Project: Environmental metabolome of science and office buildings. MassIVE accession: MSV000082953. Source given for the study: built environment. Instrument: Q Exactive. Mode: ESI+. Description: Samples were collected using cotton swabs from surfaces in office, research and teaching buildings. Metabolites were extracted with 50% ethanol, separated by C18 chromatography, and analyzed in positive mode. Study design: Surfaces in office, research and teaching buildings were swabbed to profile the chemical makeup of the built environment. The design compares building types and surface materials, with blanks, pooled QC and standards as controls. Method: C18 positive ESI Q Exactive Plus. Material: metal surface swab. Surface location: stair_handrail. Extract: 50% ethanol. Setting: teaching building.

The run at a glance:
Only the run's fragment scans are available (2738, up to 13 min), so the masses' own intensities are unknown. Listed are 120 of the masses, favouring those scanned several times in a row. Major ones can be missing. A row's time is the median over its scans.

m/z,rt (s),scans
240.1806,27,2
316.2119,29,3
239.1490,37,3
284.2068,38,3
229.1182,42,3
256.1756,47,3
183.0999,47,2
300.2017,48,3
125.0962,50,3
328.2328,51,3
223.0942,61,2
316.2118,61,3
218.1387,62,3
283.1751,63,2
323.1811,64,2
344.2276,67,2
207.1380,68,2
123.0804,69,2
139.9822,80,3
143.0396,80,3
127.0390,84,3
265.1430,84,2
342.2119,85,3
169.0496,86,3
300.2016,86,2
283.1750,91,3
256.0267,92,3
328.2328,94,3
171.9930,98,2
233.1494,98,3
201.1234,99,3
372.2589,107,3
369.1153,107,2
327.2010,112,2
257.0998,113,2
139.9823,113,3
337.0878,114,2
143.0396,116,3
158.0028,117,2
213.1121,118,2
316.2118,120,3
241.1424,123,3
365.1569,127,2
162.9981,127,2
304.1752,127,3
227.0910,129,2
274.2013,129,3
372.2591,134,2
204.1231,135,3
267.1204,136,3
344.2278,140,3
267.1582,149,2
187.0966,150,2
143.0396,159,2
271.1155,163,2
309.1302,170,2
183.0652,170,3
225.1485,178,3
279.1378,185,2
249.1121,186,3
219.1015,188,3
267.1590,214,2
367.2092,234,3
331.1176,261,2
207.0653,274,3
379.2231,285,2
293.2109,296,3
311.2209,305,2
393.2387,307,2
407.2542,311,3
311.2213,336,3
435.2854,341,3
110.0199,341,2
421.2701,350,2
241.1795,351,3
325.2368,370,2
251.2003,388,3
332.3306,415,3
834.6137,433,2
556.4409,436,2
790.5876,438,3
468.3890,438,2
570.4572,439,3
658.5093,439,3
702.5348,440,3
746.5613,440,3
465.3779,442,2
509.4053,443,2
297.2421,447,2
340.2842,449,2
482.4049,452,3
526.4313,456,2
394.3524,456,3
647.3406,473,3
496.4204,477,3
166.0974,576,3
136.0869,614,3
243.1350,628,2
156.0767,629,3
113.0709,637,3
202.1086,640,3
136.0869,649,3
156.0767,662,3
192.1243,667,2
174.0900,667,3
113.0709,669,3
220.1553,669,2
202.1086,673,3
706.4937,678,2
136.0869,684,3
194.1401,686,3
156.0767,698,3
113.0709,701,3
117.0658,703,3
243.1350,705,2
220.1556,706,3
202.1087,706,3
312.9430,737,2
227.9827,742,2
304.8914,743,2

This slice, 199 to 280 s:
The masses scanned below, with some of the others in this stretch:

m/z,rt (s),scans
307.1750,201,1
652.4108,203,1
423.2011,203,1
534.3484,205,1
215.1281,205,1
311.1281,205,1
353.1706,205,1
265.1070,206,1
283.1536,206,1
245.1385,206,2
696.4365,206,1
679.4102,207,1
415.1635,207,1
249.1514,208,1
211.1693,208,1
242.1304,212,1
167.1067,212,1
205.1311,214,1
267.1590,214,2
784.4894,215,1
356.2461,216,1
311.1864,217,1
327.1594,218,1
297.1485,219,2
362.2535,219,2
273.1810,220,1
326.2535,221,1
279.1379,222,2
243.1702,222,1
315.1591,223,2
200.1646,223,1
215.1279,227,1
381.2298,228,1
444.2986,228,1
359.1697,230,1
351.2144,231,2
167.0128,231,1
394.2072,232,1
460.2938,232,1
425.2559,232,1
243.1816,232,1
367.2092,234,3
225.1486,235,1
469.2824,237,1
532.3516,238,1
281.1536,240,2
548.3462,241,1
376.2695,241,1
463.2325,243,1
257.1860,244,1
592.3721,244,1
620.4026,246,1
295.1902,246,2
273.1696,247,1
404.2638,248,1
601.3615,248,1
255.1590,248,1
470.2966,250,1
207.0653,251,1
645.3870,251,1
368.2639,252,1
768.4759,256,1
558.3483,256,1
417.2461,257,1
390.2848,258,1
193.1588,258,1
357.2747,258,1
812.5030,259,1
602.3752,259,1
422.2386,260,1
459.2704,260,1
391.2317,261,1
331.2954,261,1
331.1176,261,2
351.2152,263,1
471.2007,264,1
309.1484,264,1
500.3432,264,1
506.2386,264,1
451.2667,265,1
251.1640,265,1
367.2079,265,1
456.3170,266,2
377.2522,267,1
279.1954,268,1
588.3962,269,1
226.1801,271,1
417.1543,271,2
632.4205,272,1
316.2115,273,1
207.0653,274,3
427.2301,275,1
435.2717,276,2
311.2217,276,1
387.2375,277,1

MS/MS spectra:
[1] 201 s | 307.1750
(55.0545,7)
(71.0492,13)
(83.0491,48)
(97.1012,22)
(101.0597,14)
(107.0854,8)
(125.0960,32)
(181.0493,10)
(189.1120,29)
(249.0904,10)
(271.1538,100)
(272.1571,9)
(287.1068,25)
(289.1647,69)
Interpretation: C14H27O7+; most likely C14H26O7 as [M+H]+. No structure assigned. Estimated probability 0.98.
Chance of each structure for C14H26O7 [M+H]+: O=C(O)CCCCCCCC(=O)OCC(CO)(CO)CO (in silico) (0.12) | other (0.88)
Assigned peaks: 289.1647 C14H25O6+ loss of H2O | 271.1538 C14H23O5+ loss of 2 H2O | 189.1120 C9H17O4+ | 125.0960 C8H13O+ | 107.0854 C8H11+ | 101.0597 C5H9O2+ | 97.1012 C7H13+ | 83.0491 C5H7O+ | 71.0492 C4H7O+ | 55.0545 C4H7+

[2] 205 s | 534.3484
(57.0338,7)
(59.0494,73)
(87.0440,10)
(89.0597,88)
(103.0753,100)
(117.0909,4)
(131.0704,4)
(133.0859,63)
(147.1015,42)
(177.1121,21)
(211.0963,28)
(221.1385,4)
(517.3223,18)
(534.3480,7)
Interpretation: Likely COCCOCCOCCOCCOCCOCCOCCOCCOCCOCCOCCO (C23H48O12, [M+NH4]+). Estimated probability 0.71. Likely class: Organooxygen compounds.
Chance of each structure for C23H48O12 [M+NH4]+: COCCOCCOCCOCCOCCOCCOCCOCCOCCOCCOCCO (0.71) | other (0.29)
Assigned peaks: 534.3480 C23H52NO12+ precursor | 517.3223 C23H49O12+ loss of NH3 | 221.1385 C10H21O5+ | 211.0963 C11H15O4+ | 177.1121 C8H17O4+ | 147.1015 C7H15O3+ (*CCOCCOCCOC) | 133.0859 C6H13O3+ | 117.0909 C6H13O2+ | 103.0753 C5H11O2+ (*CCOCCOC) | 89.0597 C4H9O2+ | 87.0440 C4H7O2+ | 59.0494 C3H7O+ | 57.0338 C3H5O+

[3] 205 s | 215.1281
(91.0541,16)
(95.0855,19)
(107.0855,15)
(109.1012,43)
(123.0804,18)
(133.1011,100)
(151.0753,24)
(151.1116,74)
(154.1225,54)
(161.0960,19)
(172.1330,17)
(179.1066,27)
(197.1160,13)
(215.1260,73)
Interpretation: Mass differences fit 2 H2O to 179.1066, 3 H2O to 161.0960, CH2O2 + H2O to 151.1116. By mass alone: 154.1225 C9H16NO+, 151.1116 C10H15O+, 123.0804 C8H11O+, 109.1012 C8H13+, 107.0855 C8H11+, 95.0855 C7H11+.

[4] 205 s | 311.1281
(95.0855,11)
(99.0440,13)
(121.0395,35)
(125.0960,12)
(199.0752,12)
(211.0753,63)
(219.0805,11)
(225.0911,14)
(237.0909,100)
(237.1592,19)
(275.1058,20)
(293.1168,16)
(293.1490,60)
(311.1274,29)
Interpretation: C19H19O4+; most likely C19H18O4 as [M+H]+. No structure assigned. Estimated probability 0.74.
Chance of each structure for C19H18O4 [M+H]+: O=C1C=CCCc2ccc(O)c(c2)-c2cc(ccc2O)CC1O (0.04) | O=C1Cc2ccc(O)c(c2)-c2cc(ccc2O)CCCC2OC12 (0.04) | O=C1CCc2ccc(O)c(c2)-c2cc(ccc2O)CCC2OC12 (0.04) | O=C1C=CC(O)Cc2ccc(O)c(c2)-c2cc(ccc2O)CC1 (0.03) | other (0.85)
Assigned peaks: 311.1274 C19H19O4+ precursor | 293.1168 C19H17O3+ loss of H2O | 275.1058 C19H15O2+ loss of 2 H2O | 237.0909 C16H13O2+ loss of C3H6O2 | 225.0911 C15H13O2+ loss of C4H6O2 | 219.0805 C16H11O+ loss of C3H8O3 | 211.0753 C14H11O2+ | 199.0752 C13H11O2+ | 125.0960 C8H13O+ | 99.0440 C5H7O2+ | 95.0855 C7H11+

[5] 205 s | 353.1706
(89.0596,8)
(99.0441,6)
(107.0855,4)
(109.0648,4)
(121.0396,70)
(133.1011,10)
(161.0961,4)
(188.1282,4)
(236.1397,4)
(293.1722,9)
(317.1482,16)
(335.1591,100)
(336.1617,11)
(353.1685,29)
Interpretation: Level 4: C17H24N2O6 | [M+H]+.
Assigned peaks: 353.1685 C17H25N2O6+ precursor | 335.1591 C17H23N2O5+ loss of H2O | 161.0961 C11H13O+ | 133.1011 C10H13+ | 121.0396 C6H5N2O+ | 109.0648 C7H9O+ | 107.0855 C8H11+ | 99.0441 C5H7O2+ | 89.0596 C4H9O2+

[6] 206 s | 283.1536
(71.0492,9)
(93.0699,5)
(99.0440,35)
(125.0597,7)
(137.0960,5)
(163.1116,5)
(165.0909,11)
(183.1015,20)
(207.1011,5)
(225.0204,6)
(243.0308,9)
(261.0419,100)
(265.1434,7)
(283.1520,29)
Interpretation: Tentative composition C15H23O5+. A better scan would help confirm this. Some main peaks are unassigned, so the spectrum may be mixed.

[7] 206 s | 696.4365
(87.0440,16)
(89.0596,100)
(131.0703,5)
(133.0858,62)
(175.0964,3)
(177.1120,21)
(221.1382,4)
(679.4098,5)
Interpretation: Likely HO-PEG15-OH, OCCOCCOCCOCCOCCOCCOCCOCCOCCOCCOCCOCCOCCOCCOCCO (C30H62O16, [M+NH4]+). Estimated probability 0.89. Likely class: Organooxygen compounds.
Chance of each structure for C30H62O16 [M+NH4]+: HO-PEG15-OH, OCCOCCOCCOCCOCCOCCOCCOCCOCCOCCOCCOCCOCCOCCOCCO (0.89) | other (0.11)
Assigned peaks: 679.4098 C30H63O16+ loss of NH3 | 177.1120 C8H17O4+ (*CCOCCOCCOCCO) | 133.0858 C6H13O3+ (*CCOCCOCCO) | 131.0703 C6H11O3+ | 89.0596 C4H9O2+ (*CCOCCO) | 87.0440 C4H7O2+

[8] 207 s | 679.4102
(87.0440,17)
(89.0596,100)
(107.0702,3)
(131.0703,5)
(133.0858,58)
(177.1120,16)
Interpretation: Comes out with scan 7, and the two masses fit one molecule, C30H62O16, as [M+NH4]+ there and [M+H]+ here. Likely HO-PEG15-OH, OCCOCCOCCOCCOCCOCCOCCOCCOCCOCCOCCOCCOCCOCCOCCO (C30H62O16, [M+H]+). Estimated probability 0.86. Likely class: Organooxygen compounds.
Chance of each structure for C30H62O16 [M+H]+: HO-PEG15-OH, OCCOCCOCCOCCOCCOCCOCCOCCOCCOCCOCCOCCOCCOCCOCCO (0.86) | other (0.14)
Assigned peaks: 177.1120 C8H17O4+ (*CCOCCOCCOCCO) | 133.0858 C6H13O3+ (*CCOCCOCCO) | 131.0703 C6H11O3+ | 89.0596 C4H9O2+ (*CCOCCO) | 87.0440 C4H7O2+

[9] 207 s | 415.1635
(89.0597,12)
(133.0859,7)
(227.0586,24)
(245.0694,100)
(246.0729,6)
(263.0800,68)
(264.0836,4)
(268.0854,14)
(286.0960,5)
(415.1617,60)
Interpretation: By mass alone: 133.0859 C6H13O3+, 89.0597 C4H9O2+.

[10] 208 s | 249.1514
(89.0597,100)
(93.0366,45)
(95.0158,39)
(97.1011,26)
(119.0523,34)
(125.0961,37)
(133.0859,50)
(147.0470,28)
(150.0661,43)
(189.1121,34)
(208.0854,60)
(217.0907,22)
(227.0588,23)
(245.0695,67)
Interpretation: By mass alone: 133.0859 C6H13O3+, 97.1011 C7H13+, 89.0597 C4H9O2+.

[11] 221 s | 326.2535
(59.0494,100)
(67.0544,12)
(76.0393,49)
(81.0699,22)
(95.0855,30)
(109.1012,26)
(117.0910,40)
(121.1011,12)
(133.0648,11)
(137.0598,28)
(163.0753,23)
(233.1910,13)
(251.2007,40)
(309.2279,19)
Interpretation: Composition C15H36NO6+; not identified further. Estimated probability 0.99. Likely class: Organooxygen compounds.
Assigned peaks: 309.2279 C15H33O6+ loss of NH3 | 137.0598 C8H9O2+ | 133.0648 C9H9O+ | 121.1011 C9H13+ | 117.0910 C6H13O2+ | 109.1012 C8H13+ | 95.0855 C7H11+ | 81.0699 C6H9+ | 67.0544 C5H7+ | 59.0494 C3H7O+

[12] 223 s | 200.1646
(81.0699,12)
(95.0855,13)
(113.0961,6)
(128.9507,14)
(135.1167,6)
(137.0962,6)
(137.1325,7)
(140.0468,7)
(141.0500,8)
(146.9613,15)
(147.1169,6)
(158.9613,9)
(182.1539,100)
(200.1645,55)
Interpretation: Composition C11H22NO2+; not identified further. Estimated probability 0.90.
Assigned peaks: 200.1645 C11H22NO2+ precursor | 182.1539 C11H20NO+ loss of H2O | 147.1169 C11H15+ loss of 2 H2O + NH3 | 137.1325 C10H17+ loss of CH5NO2 | 137.0962 C9H13O+ | 135.1167 C10H15+ | 113.0961 C7H13O+ loss of C4H9NO | 95.0855 C7H11+ | 81.0699 C6H9+

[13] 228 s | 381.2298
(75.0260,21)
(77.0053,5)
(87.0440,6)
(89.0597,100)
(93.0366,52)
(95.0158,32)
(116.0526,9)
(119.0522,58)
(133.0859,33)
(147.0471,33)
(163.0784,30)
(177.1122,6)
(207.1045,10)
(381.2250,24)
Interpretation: Formula candidates: C18H37O6S+, score 0.74. Top candidate: [M+H]+ of C18H36O6S. If C18H37O6S+: assigned ions: 207.1045 C9H19O3S+, 177.1122 C8H17O4+, 163.0784 C7H15O2S+, 147.0471 C6H11O2S+, 133.0859 C6H13O3+, 119.0522 C5H11OS+, 95.0158 C2H7O2S+, 93.0366 C3H9OS+, 89.0597 C4H9O2+, 87.0440 C4H7O2+, 77.0053 C2H5OS+, 75.0260 C3H7S+.

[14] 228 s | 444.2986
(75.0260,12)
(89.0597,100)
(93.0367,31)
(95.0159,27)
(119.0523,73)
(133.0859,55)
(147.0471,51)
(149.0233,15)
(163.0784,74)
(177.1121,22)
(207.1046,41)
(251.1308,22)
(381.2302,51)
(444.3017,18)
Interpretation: By mass alone: 133.0859 C6H13O3+, 89.0597 C4H9O2+.

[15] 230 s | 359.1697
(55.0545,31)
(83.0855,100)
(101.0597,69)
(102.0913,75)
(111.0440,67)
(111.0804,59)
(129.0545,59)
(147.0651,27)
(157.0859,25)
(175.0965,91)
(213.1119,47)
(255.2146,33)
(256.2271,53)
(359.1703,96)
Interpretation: Tentative composition C17H27O8+. Estimated probability 0.78.
Assigned peaks: 359.1703 C17H27O8+ precursor | 213.1119 C11H17O4+ | 175.0965 C8H15O4+ | 157.0859 C8H13O3+ | 147.0651 C6H11O4+ | 129.0545 C6H9O3+ | 111.0804 C7H11O+ | 111.0440 C6H7O2+ | 101.0597 C5H9O2+ | 83.0855 C6H11+ | 55.0545 C4H7+

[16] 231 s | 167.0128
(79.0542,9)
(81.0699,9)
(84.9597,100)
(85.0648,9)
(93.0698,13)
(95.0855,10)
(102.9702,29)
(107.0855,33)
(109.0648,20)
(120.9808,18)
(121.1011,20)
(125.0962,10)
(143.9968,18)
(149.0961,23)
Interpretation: Likely inorganic or metal-containing ion. A better scan would help confirm this. Estimated probability 0.78.

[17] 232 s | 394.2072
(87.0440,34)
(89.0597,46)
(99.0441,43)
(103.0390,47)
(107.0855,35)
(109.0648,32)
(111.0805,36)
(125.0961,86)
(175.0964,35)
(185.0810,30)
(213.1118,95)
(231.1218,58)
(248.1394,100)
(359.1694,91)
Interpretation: C17H32NO9+; most likely C17H28O9 as [M+NH4]+. No structure assigned. Estimated probability 0.94.
Assigned peaks: 359.1694 C17H27O8+ loss of H2O + NH3 | 231.1218 C11H19O5+ | 213.1118 C11H17O4+ | 185.0810 C9H13O4+ | 175.0964 C8H15O4+ | 125.0961 C8H13O+ | 111.0805 C7H11O+ | 109.0648 C7H9O+ | 107.0855 C8H11+ | 103.0390 C4H7O3+ | 99.0441 C5H7O2+ | 89.0597 C4H9O2+ | 87.0440 C4H7O2+

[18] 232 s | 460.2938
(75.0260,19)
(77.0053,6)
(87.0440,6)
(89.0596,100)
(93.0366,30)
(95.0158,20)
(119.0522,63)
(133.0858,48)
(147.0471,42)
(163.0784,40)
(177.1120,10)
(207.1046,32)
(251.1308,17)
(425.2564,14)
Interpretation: Mass differences fit H2O + NH3 to 425.2564. By mass alone: 133.0858 C6H13O3+, 89.0596 C4H9O2+, 87.0440 C4H7O2+.

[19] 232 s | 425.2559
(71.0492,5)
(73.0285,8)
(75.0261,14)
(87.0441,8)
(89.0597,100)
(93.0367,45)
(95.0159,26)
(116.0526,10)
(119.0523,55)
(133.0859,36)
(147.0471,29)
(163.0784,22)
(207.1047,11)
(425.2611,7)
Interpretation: Formula candidates: C20H41O7S+, score 0.74. Top candidate: [M+H]+ of C20H40O7S. If C20H41O7S+: fragment formulas: 207.1047 C9H19O3S+, 163.0784 C7H15O2S+, 147.0471 C6H11O2S+, 133.0859 C6H13O3+, 119.0523 C5H11OS+, 95.0159 C2H7O2S+, 93.0367 C3H9OS+, 89.0597 C4H9O2+, 87.0441 C4H7O2+, 75.0261 C3H7S+, 73.0285 C3H5O2+, 71.0492 C4H7O+.

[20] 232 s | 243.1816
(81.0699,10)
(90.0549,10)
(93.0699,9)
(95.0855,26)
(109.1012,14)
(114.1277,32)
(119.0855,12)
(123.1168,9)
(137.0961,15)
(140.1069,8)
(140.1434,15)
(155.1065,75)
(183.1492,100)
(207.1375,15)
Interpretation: Tentative composition C11H23N4O2+. The call may need more than this one scan. Estimated probability 0.60.
Chance of each structure for C11H22N4O2 [M+H]+: CC(C)=CCN=C(N)NCCCC(N)C(=O)O (0.30) | other (0.70)
Assigned peaks: 207.1375 C11H17N3O+• | 183.1492 C10H19N2O+ loss of CH4N2O | 155.1065 C9H15O2+ loss of C2H8N4 | 140.1434 C9H18N+ | 140.1069 C8H14NO+ | 137.0961 C9H13O+ | 123.1168 C9H15+ | 119.0855 C9H11+ | 114.1277 C7H16N+ | 109.1012 C8H13+ | 95.0855 C7H11+ | 93.0699 C7H9+ | 90.0549 C3H8NO2+ | 81.0699 C6H9+

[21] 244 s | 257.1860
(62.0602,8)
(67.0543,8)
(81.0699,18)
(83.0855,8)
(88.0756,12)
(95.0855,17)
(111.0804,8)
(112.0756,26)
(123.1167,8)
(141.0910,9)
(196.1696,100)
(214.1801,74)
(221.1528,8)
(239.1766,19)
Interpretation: C13H25N2O3+; most likely C13H24N2O3 as [M+H]+. No structure assigned. Estimated probability 0.76.
Assigned peaks: 214.1801 C12H24NO2+ loss of HNCO | 196.1696 C12H22NO+ loss of CH3NO2 | 141.0910 C8H13O2+ | 123.1167 C9H15+ | 112.0756 C6H10NO+ | 111.0804 C7H11O+ | 95.0855 C7H11+ | 88.0756 C4H10NO+ | 83.0855 C6H11+ | 81.0699 C6H9+ | 67.0543 C5H7+ | 62.0602 C2H8NO+

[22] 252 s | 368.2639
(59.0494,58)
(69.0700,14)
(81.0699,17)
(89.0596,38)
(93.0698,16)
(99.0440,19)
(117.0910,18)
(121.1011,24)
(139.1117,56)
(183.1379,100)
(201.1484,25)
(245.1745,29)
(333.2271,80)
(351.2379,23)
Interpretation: C17H38NO7+; most likely C17H34O7 as [M+NH4]+. No structure assigned. Estimated probability 0.96.
Assigned peaks: 351.2379 C17H35O7+ loss of NH3 | 333.2271 C17H33O6+ loss of H2O + NH3 | 201.1484 C11H21O3+ | 183.1379 C11H19O2+ | 139.1117 C9H15O+ | 121.1011 C9H13+ | 117.0910 C6H13O2+ | 99.0440 C5H7O2+ | 93.0698 C7H9+ | 89.0596 C4H9O2+ | 81.0699 C6H9+ | 69.0700 C5H9+ | 59.0494 C3H7O+

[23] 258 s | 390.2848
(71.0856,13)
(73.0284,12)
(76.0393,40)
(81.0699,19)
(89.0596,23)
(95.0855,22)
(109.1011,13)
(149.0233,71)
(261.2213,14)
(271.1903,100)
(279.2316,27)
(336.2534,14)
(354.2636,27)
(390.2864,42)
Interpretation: C20H40NO6+; most likely C20H39NO6 as [M+H]+. No structure assigned. A better scan would help confirm this. Estimated probability 0.85.
Chance of each structure for C20H39NO6 [M+H]+: O=C(O)CNC(=O)CCCCCCCC(O)C(O)CCCCCCCCO (in silico) (0.10) | other (0.90)
Assigned peaks: 390.2864 C20H40NO6+ precursor | 354.2636 C20H36NO4+ loss of 2 H2O | 336.2534 C20H34NO3+ loss of 3 H2O | 279.2316 C18H31O2+ | 271.1903 C15H27O4+ | 261.2213 C18H29O+ | 149.0233 C8H5O3+ | 109.1011 C8H13+ | 95.0855 C7H11+ | 89.0596 C4H9O2+ | 81.0699 C6H9+ | 76.0393 C2H6NO2+ | 73.0284 C3H5O2+ | 71.0856 C5H11+

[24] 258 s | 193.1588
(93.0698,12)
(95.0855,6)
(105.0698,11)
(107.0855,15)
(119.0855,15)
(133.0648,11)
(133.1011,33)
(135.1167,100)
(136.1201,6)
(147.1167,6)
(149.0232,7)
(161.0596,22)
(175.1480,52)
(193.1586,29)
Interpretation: C13H21O+; most likely C13H20O as [M+H]+. No structure assigned. Estimated probability 0.80.
Chance of each structure for C13H20O [M+H]+: Ionone, CC(=O)C=CC1C(C)=CCCC1(C)C (0.05) | 1-(3-methyl-6-prop-1-en-2-ylcyclohex-2-en-1-yl)propan-2-one, C=C(C)C1CCC(C)=CC1CC(C)=O (0.05) | pseudoionone, CC(=O)C=CC=C(C)CCC=C(C)C (0.04) | other (0.86)
Assigned peaks: 193.1586 C13H21O+ precursor | 175.1480 C13H19+ loss of H2O | 147.1167 C11H15+ loss of C2H6O | 135.1167 C10H15+ loss of C3H6O | 133.1011 C10H13+ loss of C3H8O | 119.0855 C9H11+ loss of C4H10O | 107.0855 C8H11+ loss of C5H10O | 105.0698 C8H9+ loss of C5H12O | 95.0855 C7H11+ loss of C6H10O | 93.0698 C7H9+

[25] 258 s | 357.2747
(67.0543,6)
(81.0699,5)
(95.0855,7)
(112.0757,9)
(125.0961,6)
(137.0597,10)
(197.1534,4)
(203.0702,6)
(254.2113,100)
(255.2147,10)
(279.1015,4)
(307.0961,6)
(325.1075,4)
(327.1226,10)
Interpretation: Tentative composition C19H37N2O4+. Estimated probability 0.65.
Chance of each structure for C19H36N2O4 [M+H]+: CCCCCCCC(=O)CCCC(=O)NCCC[N+](C)(C)CC(=O)[O-] (in silico) (0.11) | other (0.89)
Assigned peaks: 254.2113 C15H28NO2+ | 197.1534 C12H21O2+ | 137.0597 C8H9O2+ | 125.0961 C8H13O+ | 112.0757 C6H10NO+ | 95.0855 C7H11+ | 81.0699 C6H9+ | 67.0543 C5H7+

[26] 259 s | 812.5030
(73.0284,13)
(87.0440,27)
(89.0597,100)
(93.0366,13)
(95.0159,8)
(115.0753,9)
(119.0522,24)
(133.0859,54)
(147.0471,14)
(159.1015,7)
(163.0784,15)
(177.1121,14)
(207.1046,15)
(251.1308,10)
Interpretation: By mass alone: 159.1015 C8H15O3+, 133.0859 C6H13O3+, 115.0753 C6H11O2+, 89.0597 C4H9O2+, 87.0440 C4H7O2+, 73.0284 C3H5O2+.

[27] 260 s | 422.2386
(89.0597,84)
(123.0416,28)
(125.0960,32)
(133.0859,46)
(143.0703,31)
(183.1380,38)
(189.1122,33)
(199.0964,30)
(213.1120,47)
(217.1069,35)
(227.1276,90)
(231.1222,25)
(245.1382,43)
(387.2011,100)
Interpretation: Tentative composition C19H36NO9+.
Assigned peaks: 387.2011 C19H31O8+ loss of H2O + NH3 | 245.1382 C12H21O5+ | 231.1222 C11H19O5+ | 227.1276 C12H19O4+ | 217.1069 C10H17O5+ | 213.1120 C11H17O4+ | 199.0964 C10H15O4+ | 189.1122 C9H17O4+ | 183.1380 C11H19O2+ | 143.0703 C7H11O3+ | 133.0859 C6H13O3+ | 125.0960 C8H13O+ | 89.0597 C4H9O2+

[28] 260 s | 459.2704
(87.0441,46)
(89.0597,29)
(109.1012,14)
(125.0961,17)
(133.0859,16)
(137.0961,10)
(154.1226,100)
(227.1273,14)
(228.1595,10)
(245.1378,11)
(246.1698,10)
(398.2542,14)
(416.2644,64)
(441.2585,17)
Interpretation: C22H39N2O8+; most likely C22H38N2O8 as [M+H]+. No structure assigned. Estimated probability 0.90.
Assigned peaks: 441.2585 C22H37N2O7+ loss of H2O | 416.2644 C21H38NO7+ loss of HNCO | 398.2542 C21H36NO6+ loss of CH3NO2 | 246.1698 C12H24NO4+ | 245.1378 C12H21O5+ | 228.1595 C12H22NO3+ | 227.1273 C12H19O4+ | 154.1226 C9H16NO+ | 137.0961 C9H13O+ | 133.0859 C6H13O3+ | 125.0961 C8H13O+ | 109.1012 C8H13+ | 89.0597 C4H9O2+ | 87.0441 C4H7O2+

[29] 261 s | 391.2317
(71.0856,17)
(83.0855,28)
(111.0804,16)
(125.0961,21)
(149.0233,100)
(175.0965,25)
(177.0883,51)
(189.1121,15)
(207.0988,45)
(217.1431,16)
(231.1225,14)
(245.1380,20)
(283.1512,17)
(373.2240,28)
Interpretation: Tentative composition C19H35O8+.
Assigned peaks: 245.1380 C12H21O5+ | 231.1225 C11H19O5+ | 217.1431 C11H21O4+ | 189.1121 C9H17O4+ | 175.0965 C8H15O4+ | 149.0233 C8H5O3+ | 125.0961 C8H13O+ | 111.0804 C7H11O+ | 83.0855 C6H11+ | 71.0856 C5H11+

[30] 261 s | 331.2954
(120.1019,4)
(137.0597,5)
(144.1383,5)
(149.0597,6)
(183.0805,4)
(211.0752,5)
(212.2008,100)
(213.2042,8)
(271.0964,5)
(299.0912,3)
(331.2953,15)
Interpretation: C18H39N2O3+; most likely C18H39N2O3 as [M]+. No structure assigned. Estimated probability 0.82. Likely class: Fatty Acyls. A better scan would help confirm this.
Chance of each structure for C18H39N2O3 [M]+: CCCCCCCCCC(=O)NCCC[N+](C)(C)CC(O)CO (0.46) | other (0.54)
Assigned peaks: 331.2953 C18H39N2O3+ precursor | 212.2008 C13H26NO+ | 144.1383 C8H18NO+ | 137.0597 C8H9O2+

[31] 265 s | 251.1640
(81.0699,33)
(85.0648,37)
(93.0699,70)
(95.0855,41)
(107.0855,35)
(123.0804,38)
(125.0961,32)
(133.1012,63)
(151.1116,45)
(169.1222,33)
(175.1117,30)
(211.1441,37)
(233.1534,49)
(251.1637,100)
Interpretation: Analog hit: Dihydroartemisinin | CC1CCC2C(C)C(O)OC3OC4(C)CCC1C32OO4 | [M+H-2H2O]+ | delta +2.0157 | +H2. Ion formula C15H23O3+. The link is tentative.
Assigned peaks: 251.1637 C15H23O3+ precursor | 233.1534 C15H21O2+ loss of H2O | 175.1117 C12H15O+ loss of C3H8O2 | 151.1116 C10H15O+ | 133.1012 C10H13+ | 125.0961 C8H13O+ | 123.0804 C8H11O+ | 107.0855 C8H11+ | 95.0855 C7H11+ | 93.0699 C7H9+ | 85.0648 C5H9O+ | 81.0699 C6H9+

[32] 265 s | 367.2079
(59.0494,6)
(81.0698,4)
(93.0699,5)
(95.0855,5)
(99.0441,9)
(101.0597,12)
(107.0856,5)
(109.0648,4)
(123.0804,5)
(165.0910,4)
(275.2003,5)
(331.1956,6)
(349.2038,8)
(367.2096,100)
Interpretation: Tentative composition C18H32NaO6+. A better scan would help confirm this. Estimated probability 0.77.
Assigned peaks: 367.2096 C18H32NaO6+ precursor | 275.2003 C18H27O2+ | 165.0910 C10H13O2+ | 123.0804 C8H11O+ | 109.0648 C7H9O+ | 107.0856 C8H11+ | 101.0597 C5H9O2+ | 99.0441 C5H7O2+ | 95.0855 C7H11+ | 93.0699 C7H9+ | 81.0698 C6H9+ | 59.0494 C3H7O+

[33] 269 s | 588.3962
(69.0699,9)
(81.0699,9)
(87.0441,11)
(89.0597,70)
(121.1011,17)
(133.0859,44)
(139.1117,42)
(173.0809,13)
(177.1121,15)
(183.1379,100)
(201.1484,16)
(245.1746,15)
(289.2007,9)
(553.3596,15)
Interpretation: C27H58NO12+; most likely C27H54O12 as [M+NH4]+. No structure assigned. Estimated probability 0.98.
Assigned peaks: 553.3596 C27H53O11+ loss of H2O + NH3 | 289.2007 C15H29O5+ | 245.1746 C13H25O4+ | 201.1484 C11H21O3+ | 183.1379 C11H19O2+ | 177.1121 C8H17O4+ | 173.0809 C8H13O4+ | 139.1117 C9H15O+ | 133.0859 C6H13O3+ | 121.1011 C9H13+ | 89.0597 C4H9O2+ | 87.0441 C4H7O2+ | 81.0699 C6H9+ | 69.0699 C5H9+

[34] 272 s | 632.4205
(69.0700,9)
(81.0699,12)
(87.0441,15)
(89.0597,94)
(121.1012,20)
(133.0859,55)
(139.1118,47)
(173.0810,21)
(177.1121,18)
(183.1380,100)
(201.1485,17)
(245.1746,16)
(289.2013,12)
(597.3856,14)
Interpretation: C29H62NO13+; most likely C29H58O13 as [M+NH4]+. No structure assigned. Estimated probability 0.96.
Assigned peaks: 597.3856 C29H57O12+ loss of H2O + NH3 | 289.2013 C15H29O5+ | 245.1746 C13H25O4+ | 201.1485 C11H21O3+ | 183.1380 C11H19O2+ | 177.1121 C8H17O4+ | 173.0810 C8H13O4+ | 139.1118 C9H15O+ | 133.0859 C6H13O3+ | 121.1012 C9H13+ | 89.0597 C4H9O2+ | 87.0441 C4H7O2+ | 81.0699 C6H9+ | 69.0700 C5H9+

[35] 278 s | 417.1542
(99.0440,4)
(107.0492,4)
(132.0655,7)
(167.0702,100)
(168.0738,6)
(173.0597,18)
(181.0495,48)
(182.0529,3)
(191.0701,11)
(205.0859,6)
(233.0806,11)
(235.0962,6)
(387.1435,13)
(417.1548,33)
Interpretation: Tentatively Ciwujiatone, COc1cc(C(=O)C2COC(c3cc(OC)c(O)c(OC)c3)C2CO)cc(OC)c1O (C22H26O9, [M+H-H2O]+). Estimated probability 0.57. Likely class: Furanoid lignans.
Chance of each structure for C22H26O9 [M+H-H2O]+: Ciwujiatone, COc1cc(C(=O)C2COC(c3cc(OC)c(O)c(OC)c3)C2CO)cc(OC)c1O (0.57) | COc1cc(C2OCC3C2COC3(O)c2cc(OC)c(O)c(OC)c2)cc(OC)c1O (in silico) (0.03) | other (0.40)
Assigned peaks: 417.1548 C22H25O8+ precursor | 387.1435 C21H23O7+ loss of CH2O | 235.0962 C13H15O4+ | 233.0806 C13H13O4+ | 205.0859 C12H13O3+ | 191.0701 C11H11O3+ | 181.0495 C9H9O4+ | 173.0597 C11H9O2+ | 167.0702 C9H11O3+ | 107.0492 C7H7O+

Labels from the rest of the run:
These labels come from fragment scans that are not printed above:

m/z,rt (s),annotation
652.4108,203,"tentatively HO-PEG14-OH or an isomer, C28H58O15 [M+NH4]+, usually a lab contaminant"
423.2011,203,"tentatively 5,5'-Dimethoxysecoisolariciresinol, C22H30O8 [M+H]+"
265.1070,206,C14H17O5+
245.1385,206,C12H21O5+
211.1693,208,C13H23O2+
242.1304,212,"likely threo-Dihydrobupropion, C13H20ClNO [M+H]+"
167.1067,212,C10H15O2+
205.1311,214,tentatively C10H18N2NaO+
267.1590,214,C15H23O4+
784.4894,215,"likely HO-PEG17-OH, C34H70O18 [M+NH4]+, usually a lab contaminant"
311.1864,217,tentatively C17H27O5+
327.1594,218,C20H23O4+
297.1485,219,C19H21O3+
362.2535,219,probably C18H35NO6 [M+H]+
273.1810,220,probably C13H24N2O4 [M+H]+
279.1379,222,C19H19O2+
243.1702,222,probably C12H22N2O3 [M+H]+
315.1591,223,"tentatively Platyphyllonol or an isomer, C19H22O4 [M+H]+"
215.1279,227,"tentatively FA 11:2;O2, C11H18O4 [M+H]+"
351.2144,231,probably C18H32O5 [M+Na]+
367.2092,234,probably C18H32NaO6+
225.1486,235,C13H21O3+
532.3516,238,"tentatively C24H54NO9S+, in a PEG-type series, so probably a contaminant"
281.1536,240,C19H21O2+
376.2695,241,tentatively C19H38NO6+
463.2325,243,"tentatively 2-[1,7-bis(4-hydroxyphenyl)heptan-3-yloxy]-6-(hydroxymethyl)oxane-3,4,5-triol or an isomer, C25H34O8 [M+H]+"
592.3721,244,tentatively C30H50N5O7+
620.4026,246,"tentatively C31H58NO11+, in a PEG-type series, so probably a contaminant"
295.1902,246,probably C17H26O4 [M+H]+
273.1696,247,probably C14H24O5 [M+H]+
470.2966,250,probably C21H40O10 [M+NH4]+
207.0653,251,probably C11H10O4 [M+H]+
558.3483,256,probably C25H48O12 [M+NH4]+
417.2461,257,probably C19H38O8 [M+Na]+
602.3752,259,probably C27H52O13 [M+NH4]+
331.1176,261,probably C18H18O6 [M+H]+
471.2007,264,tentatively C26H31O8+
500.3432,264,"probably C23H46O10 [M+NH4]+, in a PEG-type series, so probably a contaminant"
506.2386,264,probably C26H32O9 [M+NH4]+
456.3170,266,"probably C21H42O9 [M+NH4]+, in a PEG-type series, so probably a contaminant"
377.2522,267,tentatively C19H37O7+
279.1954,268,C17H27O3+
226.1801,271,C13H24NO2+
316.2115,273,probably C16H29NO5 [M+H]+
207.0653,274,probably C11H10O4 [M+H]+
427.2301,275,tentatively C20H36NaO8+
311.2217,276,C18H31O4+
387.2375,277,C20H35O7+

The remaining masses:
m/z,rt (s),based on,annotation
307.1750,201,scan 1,probably C14H26O7 [M+H]+
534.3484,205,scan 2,"likely COCCOCCOCCOCCOCCOCCOCCOCCOCCOCCOCCO, C23H48O12 [M+NH4]+, usually a lab contaminant"
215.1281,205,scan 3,unknown
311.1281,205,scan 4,probably C19H18O4 [M+H]+
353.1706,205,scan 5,probably C17H24N2O6 [M+H]+
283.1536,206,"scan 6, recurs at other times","tentatively C15H23O5+ (the spectrum may be mixed) (perhaps background, or a peak's tail)"
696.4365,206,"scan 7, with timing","probably [M+NH4]+ of the molecule that gives 679.4102 (likely HO-PEG15-OH), usually a lab contaminant"
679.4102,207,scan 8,"likely HO-PEG15-OH, C30H62O16 [M+H]+, usually a lab contaminant"
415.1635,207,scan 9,unknown
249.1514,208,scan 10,unknown
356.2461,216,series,"likely an ethoxylated polymer, in a series with steps of C2H4O"
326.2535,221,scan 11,C15H36NO6+
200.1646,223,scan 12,C11H22NO2+
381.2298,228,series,"likely an ethoxylated polymer, in a series with steps of C2H4O"
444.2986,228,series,"likely an ethoxylated polymer, in a series with steps of C2H4O"
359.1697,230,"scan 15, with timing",probably [M+H-H2O]+ of the molecule that gives 394.2072 (C17H28O9)
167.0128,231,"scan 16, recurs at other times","probably an inorganic or metal-containing ion (perhaps background, or a peak's tail)"
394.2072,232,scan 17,probably C17H28O9 [M+NH4]+
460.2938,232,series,"likely an ethoxylated polymer, in a series with steps of C2H4O"
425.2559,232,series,"likely an ethoxylated polymer, in a series with steps of C2H4O"
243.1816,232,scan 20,tentatively C11H23N4O2+
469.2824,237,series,"likely an ethoxylated polymer, in a series with steps of C2H4O"
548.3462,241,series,"likely an ethoxylated polymer, in a series with steps of C2H4O"
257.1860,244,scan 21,probably C13H24N2O3 [M+H]+
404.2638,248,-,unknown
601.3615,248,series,"likely an ethoxylated polymer, in a series with steps of C2H4O"
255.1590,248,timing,probably [M+H-H2O]+ of the molecule that gives 273.1696 (C14H24O5)
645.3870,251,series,"likely an ethoxylated polymer, in a series with steps of C2H4O"
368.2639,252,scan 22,"probably C17H34O7 [M+NH4]+, in a PEG-type series, so probably a contaminant"
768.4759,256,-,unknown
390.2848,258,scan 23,probably C20H39NO6 [M+H]+
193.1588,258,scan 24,probably C13H20O [M+H]+
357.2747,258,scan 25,tentatively C19H37N2O4+
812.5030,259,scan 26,unknown
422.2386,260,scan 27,tentatively C19H36NO9+
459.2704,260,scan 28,probably C22H38N2O8 [M+H]+
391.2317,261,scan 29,tentatively C19H35O8+
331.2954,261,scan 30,probably C18H39N2O3 [M]+
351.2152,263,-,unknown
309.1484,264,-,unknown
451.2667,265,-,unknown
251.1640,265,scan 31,C15H23O3+
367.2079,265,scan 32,tentatively C18H32NaO6+
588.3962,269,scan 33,"probably C27H54O12 [M+NH4]+, in a PEG-type series, so probably a contaminant"
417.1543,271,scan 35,"tentatively Ciwujiatone, C22H26O9 [M+H-H2O]+"
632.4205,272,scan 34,"probably C29H58O13 [M+NH4]+, in a PEG-type series, so probably a contaminant"
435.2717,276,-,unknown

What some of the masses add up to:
- At 207 s, 2 masses probably come from one molecule, likely HO-PEG15-OH (C30H62O16), usually a lab contaminant: 679.4102 [M+H]+ and 696.4365 [M+NH4]+.
- At 232 s, 2 masses probably come from one molecule, C17H28O9: 394.2072 [M+NH4]+ and 359.1697 [M+H-H2O]+.
- At 247 s, 2 masses probably come from one molecule, C14H24O5: 273.1696 [M+H]+ and 255.1590 [M+H-H2O]+.